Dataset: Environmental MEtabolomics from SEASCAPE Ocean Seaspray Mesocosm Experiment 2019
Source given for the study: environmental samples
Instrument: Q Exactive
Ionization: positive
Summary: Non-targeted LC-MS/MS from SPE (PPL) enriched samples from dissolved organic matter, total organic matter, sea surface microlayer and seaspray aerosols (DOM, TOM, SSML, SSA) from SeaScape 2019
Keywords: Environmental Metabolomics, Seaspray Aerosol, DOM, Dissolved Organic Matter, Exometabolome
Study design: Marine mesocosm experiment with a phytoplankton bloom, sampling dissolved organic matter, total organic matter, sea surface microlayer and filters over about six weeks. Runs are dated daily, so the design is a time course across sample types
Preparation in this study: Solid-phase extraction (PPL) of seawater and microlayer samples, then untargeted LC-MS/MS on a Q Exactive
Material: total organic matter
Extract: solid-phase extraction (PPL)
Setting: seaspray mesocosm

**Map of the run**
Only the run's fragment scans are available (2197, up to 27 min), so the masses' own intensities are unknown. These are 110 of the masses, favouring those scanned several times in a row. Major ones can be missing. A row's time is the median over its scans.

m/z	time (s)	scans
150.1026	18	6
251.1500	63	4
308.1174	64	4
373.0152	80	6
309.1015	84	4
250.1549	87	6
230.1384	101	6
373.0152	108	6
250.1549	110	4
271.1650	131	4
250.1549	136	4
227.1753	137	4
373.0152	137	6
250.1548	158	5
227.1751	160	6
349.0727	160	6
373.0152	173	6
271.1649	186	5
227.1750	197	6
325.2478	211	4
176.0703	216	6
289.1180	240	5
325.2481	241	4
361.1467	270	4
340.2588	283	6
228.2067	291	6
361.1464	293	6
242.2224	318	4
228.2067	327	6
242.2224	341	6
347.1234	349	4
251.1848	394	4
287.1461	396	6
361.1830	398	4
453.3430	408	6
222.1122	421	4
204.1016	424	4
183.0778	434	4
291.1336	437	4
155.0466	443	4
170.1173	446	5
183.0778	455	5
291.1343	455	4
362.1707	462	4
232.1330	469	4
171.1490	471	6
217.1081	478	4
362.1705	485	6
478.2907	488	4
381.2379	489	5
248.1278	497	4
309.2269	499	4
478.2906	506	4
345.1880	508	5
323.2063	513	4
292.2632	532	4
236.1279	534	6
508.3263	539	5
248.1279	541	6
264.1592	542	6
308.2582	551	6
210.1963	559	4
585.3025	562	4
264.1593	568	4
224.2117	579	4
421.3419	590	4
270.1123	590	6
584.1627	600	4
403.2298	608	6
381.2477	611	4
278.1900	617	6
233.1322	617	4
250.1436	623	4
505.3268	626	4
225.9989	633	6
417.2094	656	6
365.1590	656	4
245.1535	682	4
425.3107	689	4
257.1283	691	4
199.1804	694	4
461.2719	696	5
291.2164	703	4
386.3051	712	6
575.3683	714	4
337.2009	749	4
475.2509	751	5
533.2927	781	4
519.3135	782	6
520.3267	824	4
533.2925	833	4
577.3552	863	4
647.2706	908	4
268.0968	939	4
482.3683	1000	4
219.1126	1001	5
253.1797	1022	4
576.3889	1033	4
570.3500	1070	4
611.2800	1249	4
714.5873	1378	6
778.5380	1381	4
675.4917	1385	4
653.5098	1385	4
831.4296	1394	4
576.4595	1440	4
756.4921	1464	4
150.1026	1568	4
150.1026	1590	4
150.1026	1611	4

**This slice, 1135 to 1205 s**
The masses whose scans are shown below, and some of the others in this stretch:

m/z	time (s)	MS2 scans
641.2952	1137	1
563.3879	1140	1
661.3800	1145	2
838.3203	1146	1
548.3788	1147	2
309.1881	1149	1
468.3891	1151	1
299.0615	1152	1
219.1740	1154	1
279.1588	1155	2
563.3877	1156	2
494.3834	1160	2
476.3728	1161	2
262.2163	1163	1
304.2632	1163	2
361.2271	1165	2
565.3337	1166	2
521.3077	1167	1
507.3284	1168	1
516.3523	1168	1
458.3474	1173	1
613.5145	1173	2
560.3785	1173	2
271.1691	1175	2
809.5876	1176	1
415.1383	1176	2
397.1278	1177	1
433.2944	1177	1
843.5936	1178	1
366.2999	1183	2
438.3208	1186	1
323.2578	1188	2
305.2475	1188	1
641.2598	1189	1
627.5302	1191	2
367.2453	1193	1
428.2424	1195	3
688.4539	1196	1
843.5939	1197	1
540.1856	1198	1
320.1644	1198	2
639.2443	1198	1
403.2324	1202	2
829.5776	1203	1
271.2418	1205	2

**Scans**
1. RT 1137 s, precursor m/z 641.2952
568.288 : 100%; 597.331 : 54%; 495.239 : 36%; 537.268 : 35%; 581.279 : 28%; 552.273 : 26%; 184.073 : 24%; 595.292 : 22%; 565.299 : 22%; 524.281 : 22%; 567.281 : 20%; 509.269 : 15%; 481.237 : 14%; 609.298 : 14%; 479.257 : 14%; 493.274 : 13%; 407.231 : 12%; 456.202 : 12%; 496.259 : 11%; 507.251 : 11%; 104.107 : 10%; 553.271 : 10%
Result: Best ion formula, uncertain: C35H45O11+.

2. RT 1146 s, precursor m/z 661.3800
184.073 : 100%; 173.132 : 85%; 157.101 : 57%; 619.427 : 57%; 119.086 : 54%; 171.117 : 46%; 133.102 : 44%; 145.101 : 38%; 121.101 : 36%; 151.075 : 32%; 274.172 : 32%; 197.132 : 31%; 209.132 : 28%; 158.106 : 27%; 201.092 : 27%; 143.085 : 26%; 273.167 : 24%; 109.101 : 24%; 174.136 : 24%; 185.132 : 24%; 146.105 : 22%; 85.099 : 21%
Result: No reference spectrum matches. No formula scored well. Fragments with one fitting formula: 173.132 C13H17+, 171.117 C13H15+, 157.101 C12H13+, 145.101 C11H13+, 143.085 C11H11+, 133.102 C10H13+, 121.101 C9H13+, 119.086 C9H11+, 109.101 C8H13+.

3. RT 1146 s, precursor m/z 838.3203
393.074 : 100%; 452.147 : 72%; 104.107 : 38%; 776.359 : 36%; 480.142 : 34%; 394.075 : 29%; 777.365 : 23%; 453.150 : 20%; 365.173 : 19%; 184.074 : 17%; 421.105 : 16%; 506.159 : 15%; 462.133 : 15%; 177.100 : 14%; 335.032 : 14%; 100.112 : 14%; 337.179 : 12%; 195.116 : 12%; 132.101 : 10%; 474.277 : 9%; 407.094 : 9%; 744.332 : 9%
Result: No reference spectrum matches. No formula scored well. Fragments with one fitting formula: 104.107 C5H14NO+, 100.112 C6H14N+. Commonly read as 104.107 (choline), though other structures fit.

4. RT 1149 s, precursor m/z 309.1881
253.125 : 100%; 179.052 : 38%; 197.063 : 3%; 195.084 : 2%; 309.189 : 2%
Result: Best ion formula, uncertain: C18H29O2S+.
Peak assignments:
  179.052 C10H11OS+
  253.125 C14H21O2S+ (C4H8 lost)
  309.189 C18H29O2S+ precursor

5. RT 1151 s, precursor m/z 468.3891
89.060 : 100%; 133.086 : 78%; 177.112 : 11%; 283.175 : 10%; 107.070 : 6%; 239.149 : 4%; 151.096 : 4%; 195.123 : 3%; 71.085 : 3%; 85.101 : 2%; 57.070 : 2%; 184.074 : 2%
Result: C24H54NO7+; most likely C24H50O7 as [M+NH4]+. No structure assigned. Class: Organooxygen compounds.
Peak assignments:
  107.070 C4H11O3+
  239.149 C10H23O6+
  283.175 C12H27O7+
Candidates for C24H50O7 [M+NH4]+, with the chance of each:
  Hexaethylene glycol monododecyl ether, CCCCCCCCCCCCOCCOCCOCCOCCOCCOCCO, p=0.38
  CCCCCCCCCCC(C)OCCOCCOCCOCCOCCOCCO (in silico), p=0.05
  not listed, p=0.57

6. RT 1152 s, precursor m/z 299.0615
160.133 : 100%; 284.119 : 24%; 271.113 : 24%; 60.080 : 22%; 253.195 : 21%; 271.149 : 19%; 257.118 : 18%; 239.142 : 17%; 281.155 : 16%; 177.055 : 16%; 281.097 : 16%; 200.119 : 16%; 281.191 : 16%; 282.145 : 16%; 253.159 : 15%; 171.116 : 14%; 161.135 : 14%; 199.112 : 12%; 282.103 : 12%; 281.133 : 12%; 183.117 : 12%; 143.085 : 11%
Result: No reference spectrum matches. No formula scored well. Fragments with one fitting formula: 60.080 C3H10N+.

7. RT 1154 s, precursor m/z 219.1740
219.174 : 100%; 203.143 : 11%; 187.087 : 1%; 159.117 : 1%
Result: C15H23O+; most likely C15H22O as [M+H]+. No structure assigned.
Peak assignments:
  159.117 C12H15+ (C3H8O lost)
  203.143 C14H19O+ (CH4 lost)
  219.174 C15H23O+ precursor

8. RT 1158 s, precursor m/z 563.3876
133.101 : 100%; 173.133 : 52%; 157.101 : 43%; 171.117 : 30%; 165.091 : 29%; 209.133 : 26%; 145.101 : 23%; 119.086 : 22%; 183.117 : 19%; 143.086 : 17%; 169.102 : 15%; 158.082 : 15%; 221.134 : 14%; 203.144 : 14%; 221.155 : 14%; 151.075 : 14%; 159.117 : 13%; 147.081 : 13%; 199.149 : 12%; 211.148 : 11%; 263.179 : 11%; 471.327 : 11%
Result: C40H51O2+; most likely C40H50O2 as [M+H]+. No structure assigned. Class: Prenol lipids.
Peak assignments:
  119.086 C9H11+
  133.101 C10H13+
  143.086 C11H11+
  145.101 C11H13+
  147.081 C10H11O+
  151.075 C9H11O2+
  157.101 C12H13+
  159.117 C12H15+
  165.091 C10H13O2+
  169.102 C13H13+
  171.117 C13H15+
  173.133 C13H17+
  183.117 C14H15+
  199.149 C15H19+
  209.133 C16H17+
  211.148 C16H19+
  263.179 C20H23+
  471.327 C33H43O2+ (C7H8 lost)

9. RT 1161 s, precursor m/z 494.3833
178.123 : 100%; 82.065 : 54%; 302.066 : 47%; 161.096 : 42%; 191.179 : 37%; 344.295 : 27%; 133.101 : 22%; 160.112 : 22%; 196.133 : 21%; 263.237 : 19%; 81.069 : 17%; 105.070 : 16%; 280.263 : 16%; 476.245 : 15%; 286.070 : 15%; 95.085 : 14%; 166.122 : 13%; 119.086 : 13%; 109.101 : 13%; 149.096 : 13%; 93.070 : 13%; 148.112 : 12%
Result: C29H52NO5+; most likely C29H51NO5 as [M+H]+. No structure assigned.
Peak assignments:
  81.069 C6H9+
  82.065 C5H8N+
  93.070 C7H9+
  95.085 C7H11+
  105.070 C8H9+
  109.101 C8H13+
  119.086 C9H11+
  133.101 C10H13+
  148.112 C10H14N+
  149.096 C10H13O+
  160.112 C11H14N+
  161.096 C11H13O+
  166.122 C10H16NO+
  178.123 C11H16NO+
  191.179 C14H23+
  196.133 C11H18NO2+
  263.237 C18H31O+
  280.263 C18H34NO+
  344.295 C23H38NO+

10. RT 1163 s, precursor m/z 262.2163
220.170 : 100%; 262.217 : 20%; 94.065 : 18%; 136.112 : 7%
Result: C17H28NO+; most likely C17H27NO as [M+H]+. No structure assigned.
Peak assignments:
  94.065 C6H8N+
  136.112 C9H14N+
  220.170 C14H22NO+ (C3H6 lost)
  262.217 C17H28NO+ precursor
Candidates for C17H27NO [M+H]+, with the chance of each:
  N-(4-propan-2-ylphenyl)octanamide, CCCCCCCC(=O)Nc1ccc(C(C)C)cc1, p=0.34
  N-(2-propan-2-ylphenyl)octanamide, CCCCCCCC(=O)Nc1ccccc1C(C)C, p=0.05
  not listed, p=0.61

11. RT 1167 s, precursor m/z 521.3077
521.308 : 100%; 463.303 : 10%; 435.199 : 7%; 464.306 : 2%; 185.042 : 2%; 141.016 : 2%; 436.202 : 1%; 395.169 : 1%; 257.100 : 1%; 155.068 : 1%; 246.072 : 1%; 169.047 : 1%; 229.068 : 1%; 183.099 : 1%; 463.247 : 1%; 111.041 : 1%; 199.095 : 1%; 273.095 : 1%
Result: C27H46NaO8+; most likely C27H46O8 as [M+Na]+. No structure assigned. Class: Benzene and substituted derivatives.
Peak assignments:
  111.041 C4H8NaO2+
  141.016 C4H6NaO4+
  155.068 C6H12NaO3+
  169.047 C6H10NaO4+
  183.099 C8H16NaO3+
  185.042 C6H10NaO5+
  229.068 C8H14NaO6+
  257.100 C10H18NaO6+
  273.095 C10H18NaO7+
  435.199 C21H32NaO8+ (C6H14 lost)
  463.303 C25H44NaO6+ (C2H2O2 lost)
  521.308 C27H46NaO8+ precursor

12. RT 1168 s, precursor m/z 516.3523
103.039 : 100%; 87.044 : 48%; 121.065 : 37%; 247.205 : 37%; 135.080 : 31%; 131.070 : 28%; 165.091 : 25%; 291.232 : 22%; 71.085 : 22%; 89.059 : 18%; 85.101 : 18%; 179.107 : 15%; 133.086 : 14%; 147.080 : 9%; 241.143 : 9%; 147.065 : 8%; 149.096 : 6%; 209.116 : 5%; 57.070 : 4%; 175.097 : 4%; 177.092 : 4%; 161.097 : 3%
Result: Comes out with scan 11, and the two masses fit one molecule, C27H46O8, as [M+Na]+ there and [M+NH4]+ here. Tentatively CCCCCCCCCc1ccc(OCCOCCOCCOCCOCCOCC(=O)O)cc1 or a related isomer (C27H46O8, [M+NH4]+).
Peak assignments:
  57.070 C4H9+
  71.085 C5H11+
  85.101 C6H13+
  87.044 C4H7O2+
  103.039 C4H7O3+
  121.065 C8H9O+
  131.070 C6H11O3+
  135.080 C9H11O+
  147.065 C6H11O4+
  147.080 C10H11O+
  149.096 C10H13O+
  165.091 C10H13O2+
  179.107 C11H15O2+
  209.116 C12H17O3+
  241.143 C13H21O4+
  247.205 C17H27O+
  291.232 C19H31O2+
Candidates for C27H46O8 [M+NH4]+, with the chance of each:
  CCCCCCCCCc1ccc(OCCOCCOCCOCCOCCOCC(=O)O)cc1, p=0.42
  CCC(C)CCC(CC)c1ccc(OCCOCCOCCOCCOCCOCC(=O)O)cc1, p=0.08
  not listed, p=0.50

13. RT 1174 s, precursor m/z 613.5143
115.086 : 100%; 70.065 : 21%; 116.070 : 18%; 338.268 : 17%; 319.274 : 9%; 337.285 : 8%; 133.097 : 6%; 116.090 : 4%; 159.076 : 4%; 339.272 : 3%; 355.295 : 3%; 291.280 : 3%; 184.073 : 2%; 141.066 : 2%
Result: C35H69N2O6+; most likely C35H68N2O6 as [M+H]+. No structure assigned. Class: Carboxylic acids and derivatives.
Peak assignments:
  70.065 C4H8N+
  115.086 C5H11N2O+
  116.070 C5H10NO2+
  133.097 C5H13N2O2+
  319.274 C20H35N2O+
  337.285 C20H37N2O2+
  338.268 C20H36NO3+
Candidates for C35H68N2O6 [M+H]+, with the chance of each:
  CC(C)CCCCCCCCCC(O)CC(=O)OC(CCCCCCCCCC(C)C)CC(=O)NC(CCCN)C(=O)O (in silico), p=0.13
  not listed, p=0.87

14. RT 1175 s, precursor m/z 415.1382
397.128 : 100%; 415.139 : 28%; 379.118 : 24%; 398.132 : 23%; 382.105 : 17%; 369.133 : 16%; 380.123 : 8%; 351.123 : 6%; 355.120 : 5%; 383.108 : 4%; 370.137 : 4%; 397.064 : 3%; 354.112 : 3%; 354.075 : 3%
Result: C22H23O8+; most likely C22H22O8 as [M+H]+. No structure assigned.
Peak assignments:
  351.123 C21H19O5+ (CH2O2 + H2O lost)
  369.133 C21H21O6+ (CH2O2 lost)
  379.118 C22H19O6+ (2 H2O lost)
  382.105 C21H18O7+•
  397.128 C22H21O7+ (H2O lost)
  415.139 C22H23O8+ precursor

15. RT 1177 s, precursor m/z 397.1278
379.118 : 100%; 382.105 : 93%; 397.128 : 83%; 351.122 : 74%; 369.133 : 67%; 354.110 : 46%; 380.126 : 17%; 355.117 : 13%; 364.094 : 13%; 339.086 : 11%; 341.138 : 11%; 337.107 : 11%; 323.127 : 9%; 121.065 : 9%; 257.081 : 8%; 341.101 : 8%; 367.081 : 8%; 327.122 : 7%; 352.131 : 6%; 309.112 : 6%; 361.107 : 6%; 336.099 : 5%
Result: Elutes with scan 14, and together they fit one molecule, C22H22O8, as [M+H]+ there and [M+H-H2O]+ here. So this ion is probably C22H21O7+.
Peak assignments:
  121.065 C8H9O+
  257.081 C15H13O4+
  309.112 C19H17O4+ (C3H4O3 lost)
  323.127 C20H19O4+ (C2H2O3 lost)
  327.122 C19H19O5+ (C3H2O2 lost)
  337.107 C20H17O5+ (C2H4O2 lost)
  339.086 C19H15O6+ (C3H6O lost)
  341.101 C19H17O6+ (C3H4O lost)
  341.138 C20H21O5+ (C2O2 lost)
  351.122 C21H19O5+ (CH2O2 lost)
  354.110 C20H18O6+•
  355.117 C20H19O6+ (C2H2O lost)
  361.107 C22H17O5+ (2 H2O lost)
  364.094 C21H16O6+•
  367.081 C20H15O7+ (C2H6 lost)
  369.133 C21H21O6+ (CO lost)
  379.118 C22H19O6+ (H2O lost)
  380.126 C22H20O6+•
  382.105 C21H18O7+•
  397.128 C22H21O7+ precursor

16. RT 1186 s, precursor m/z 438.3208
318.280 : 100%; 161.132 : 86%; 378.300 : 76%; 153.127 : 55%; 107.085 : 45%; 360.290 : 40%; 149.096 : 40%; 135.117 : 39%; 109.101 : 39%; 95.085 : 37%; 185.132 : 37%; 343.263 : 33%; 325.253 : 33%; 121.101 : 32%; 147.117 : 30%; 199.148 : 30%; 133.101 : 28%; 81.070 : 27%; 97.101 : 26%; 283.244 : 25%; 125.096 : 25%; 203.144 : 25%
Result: The ion is C25H44NO5+.
Peak assignments:
  81.070 C6H9+
  95.085 C7H11+
  97.101 C7H13+
  107.085 C8H11+
  109.101 C8H13+
  121.101 C9H13+
  125.096 C8H13O+
  133.101 C10H13+
  135.117 C10H15+
  147.117 C11H15+
  149.096 C10H13O+
  153.127 C10H17O+
  161.132 C12H17+
  185.132 C14H17+
  199.148 C15H19+
  203.144 C14H19O+
  318.280 C21H36NO+
  325.253 C23H33O+
  343.263 C23H35O2+
  360.290 C23H38NO2+ (C2H6O3 lost)
  378.300 C23H40NO3+ (C2H4O2 lost)

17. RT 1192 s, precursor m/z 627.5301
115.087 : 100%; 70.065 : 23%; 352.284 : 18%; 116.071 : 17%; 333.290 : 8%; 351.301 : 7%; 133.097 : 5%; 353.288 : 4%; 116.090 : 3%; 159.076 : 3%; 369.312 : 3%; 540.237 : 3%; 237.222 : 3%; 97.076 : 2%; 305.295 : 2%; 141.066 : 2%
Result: C36H71N2O6+; most likely C36H70N2O6 as [M+H]+. No structure assigned. Class: Carboxylic acids and derivatives.
Peak assignments:
  70.065 C4H8N+
  115.087 C5H11N2O+
  116.071 C5H10NO2+
  133.097 C5H13N2O2+
  333.290 C21H37N2O+
  351.301 C21H39N2O2+
  352.284 C21H38NO3+

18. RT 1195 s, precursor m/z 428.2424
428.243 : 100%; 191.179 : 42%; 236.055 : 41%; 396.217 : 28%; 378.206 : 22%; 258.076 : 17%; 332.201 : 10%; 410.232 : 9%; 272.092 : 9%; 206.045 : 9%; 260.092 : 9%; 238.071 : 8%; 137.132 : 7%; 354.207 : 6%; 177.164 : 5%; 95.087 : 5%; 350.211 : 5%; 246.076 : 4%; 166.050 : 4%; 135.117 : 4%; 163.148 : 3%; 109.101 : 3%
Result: The ion is C25H34NO5+.
Peak assignments:
  109.101 C8H13+
  135.117 C10H15+
  137.132 C10H17+
  163.148 C12H19+
  166.050 C8H8NO3+
  177.164 C13H21+
  191.179 C14H23+
  206.045 C10H8NO4+
  236.055 C11H10NO5+
  238.071 C11H12NO5+
  246.076 C13H12NO4+
  258.076 C14H12NO4+
  260.092 C14H14NO4+
  272.092 C15H14NO4+
  332.201 C23H26NO+
  350.211 C23H28NO2+ (C2H6O3 lost)
  354.207 C22H28NO3+ (C3H6O2 lost)
  378.206 C24H28NO3+
  396.217 C24H30NO4+ (CH4O lost)
  410.232 C25H32NO4+ (H2O lost)
  428.243 C25H34NO5+ precursor

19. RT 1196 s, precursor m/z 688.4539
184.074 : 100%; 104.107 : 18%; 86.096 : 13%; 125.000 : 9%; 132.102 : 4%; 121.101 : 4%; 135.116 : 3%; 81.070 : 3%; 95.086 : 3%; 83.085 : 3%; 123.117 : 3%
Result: Best ion formula, uncertain: C36H67NO9P+. Class: Glycerophospholipids.
Peak assignments:
  86.096 C5H12N+
  104.107 C5H14NO+
  125.000 C2H6O4P+
  184.074 C5H15NO4P+

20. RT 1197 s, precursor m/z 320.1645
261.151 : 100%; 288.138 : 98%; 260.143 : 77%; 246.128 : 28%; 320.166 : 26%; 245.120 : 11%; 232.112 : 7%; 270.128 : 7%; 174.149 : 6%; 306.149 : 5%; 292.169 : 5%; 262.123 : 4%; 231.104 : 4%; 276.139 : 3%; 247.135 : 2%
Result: The ion is C21H22NO2+.
Peak assignments:
  232.112 C17H14N+ (C4H8O2 lost)
  245.120 C18H15N+•
  246.128 C18H16N+ (C3H6O2 lost)
  260.143 C19H18N+ (C2H4O2 lost)
  261.151 C19H19N+•
  262.123 C18H16NO+ (C3H6O lost)
  270.128 C20H16N+
  288.138 C20H18NO+ (CH4O lost)
  292.169 C20H22NO+ (CO lost)
  306.149 C20H20NO2+ (CH2 lost)
  320.166 C21H22NO2+ precursor

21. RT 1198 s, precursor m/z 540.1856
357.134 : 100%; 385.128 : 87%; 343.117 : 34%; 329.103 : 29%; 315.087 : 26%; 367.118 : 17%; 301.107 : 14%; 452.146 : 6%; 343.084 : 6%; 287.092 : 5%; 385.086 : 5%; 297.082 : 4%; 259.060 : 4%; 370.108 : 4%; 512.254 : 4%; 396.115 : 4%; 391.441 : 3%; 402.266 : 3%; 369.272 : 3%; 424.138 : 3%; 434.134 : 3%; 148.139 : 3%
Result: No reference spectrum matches. Candidate ion formulas, none certain: C28H30NO10+ 0.77. Under C28H30NO10+: peaks explained: 385.128 C21H21O7+, 367.118 C21H19O6+, 357.134 C20H21O6+, 343.117 C19H19O6+, 329.103 C18H17O6+, 315.087 C17H15O6+, 301.107 C17H17O5+, 297.082 C10H17O10+, 287.092 C16H15O5+.

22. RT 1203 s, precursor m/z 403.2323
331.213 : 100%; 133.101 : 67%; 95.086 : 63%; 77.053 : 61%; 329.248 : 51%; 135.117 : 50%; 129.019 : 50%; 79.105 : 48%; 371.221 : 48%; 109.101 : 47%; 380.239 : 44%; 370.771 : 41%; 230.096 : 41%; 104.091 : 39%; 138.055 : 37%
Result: Best ion formula, uncertain: C20H35O8+.

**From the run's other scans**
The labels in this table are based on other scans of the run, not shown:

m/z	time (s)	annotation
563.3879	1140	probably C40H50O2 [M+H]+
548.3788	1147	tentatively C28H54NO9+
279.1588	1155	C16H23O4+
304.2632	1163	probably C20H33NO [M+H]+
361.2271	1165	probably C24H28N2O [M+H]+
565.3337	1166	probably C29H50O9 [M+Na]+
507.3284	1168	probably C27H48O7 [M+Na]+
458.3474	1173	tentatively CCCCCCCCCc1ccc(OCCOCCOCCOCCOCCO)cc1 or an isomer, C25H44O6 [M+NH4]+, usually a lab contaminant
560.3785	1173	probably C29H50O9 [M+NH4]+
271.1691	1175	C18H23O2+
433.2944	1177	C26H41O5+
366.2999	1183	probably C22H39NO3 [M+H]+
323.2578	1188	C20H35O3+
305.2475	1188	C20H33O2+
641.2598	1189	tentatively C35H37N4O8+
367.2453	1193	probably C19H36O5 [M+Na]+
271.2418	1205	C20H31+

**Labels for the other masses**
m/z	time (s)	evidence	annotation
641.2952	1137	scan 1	tentatively C35H45O11+
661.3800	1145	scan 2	unassigned
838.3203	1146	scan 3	unassigned
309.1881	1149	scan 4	tentatively C18H29O2S+
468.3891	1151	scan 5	probably C24H50O7 [M+NH4]+
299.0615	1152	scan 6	unassigned
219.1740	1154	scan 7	probably C15H22O [M+H]+
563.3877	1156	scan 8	probably C40H50O2 [M+H]+
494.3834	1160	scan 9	probably C29H51NO5 [M+H]+
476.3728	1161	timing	probably [M+H-H2O]+ of the molecule that gives 494.3834 (C29H51NO5)
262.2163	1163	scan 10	probably C17H27NO [M+H]+
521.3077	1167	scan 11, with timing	probably [M+Na]+ of the molecule that gives 516.3523 (tentatively CCCCCCCCCc1ccc(OCCOCCOCCOCCOCCOCC(=O)O)cc1 or an isomer), usually a lab contaminant
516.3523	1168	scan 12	tentatively CCCCCCCCCc1ccc(OCCOCCOCCOCCOCCOCC(=O)O)cc1 or an isomer, C27H46O8 [M+NH4]+, usually a lab contaminant
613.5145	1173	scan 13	probably C35H68N2O6 [M+H]+
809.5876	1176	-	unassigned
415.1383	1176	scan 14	probably C22H22O8 [M+H]+
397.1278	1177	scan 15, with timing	probably [M+H-H2O]+ of the molecule that gives 415.1383 (C22H22O8)
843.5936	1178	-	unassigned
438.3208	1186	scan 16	C25H44NO5+
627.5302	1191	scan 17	probably C36H70N2O6 [M+H]+
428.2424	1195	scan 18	C25H34NO5+
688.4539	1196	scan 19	tentatively C36H67NO9P+
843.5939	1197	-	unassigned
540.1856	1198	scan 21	unassigned
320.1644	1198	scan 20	C21H22NO2+
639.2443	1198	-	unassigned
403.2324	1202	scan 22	tentatively C20H35O8+
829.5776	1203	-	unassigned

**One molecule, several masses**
- At 1160 s, 2 masses probably come from one molecule, C29H51NO5: 494.3834 [M+H]+ and 476.3728 [M+H-H2O]+.
- At 1168 s, 2 masses probably come from one molecule, tentatively CCCCCCCCCc1ccc(OCCOCCOCCOCCOCCOCC(=O)O)cc1 or an isomer (C27H46O8), usually a lab contaminant: 516.3523 [M+NH4]+ and 521.3077 [M+Na]+.
- At 1176 s, 2 masses probably come from one molecule, C22H22O8: 415.1383 [M+H]+ and 397.1278 [M+H-H2O]+.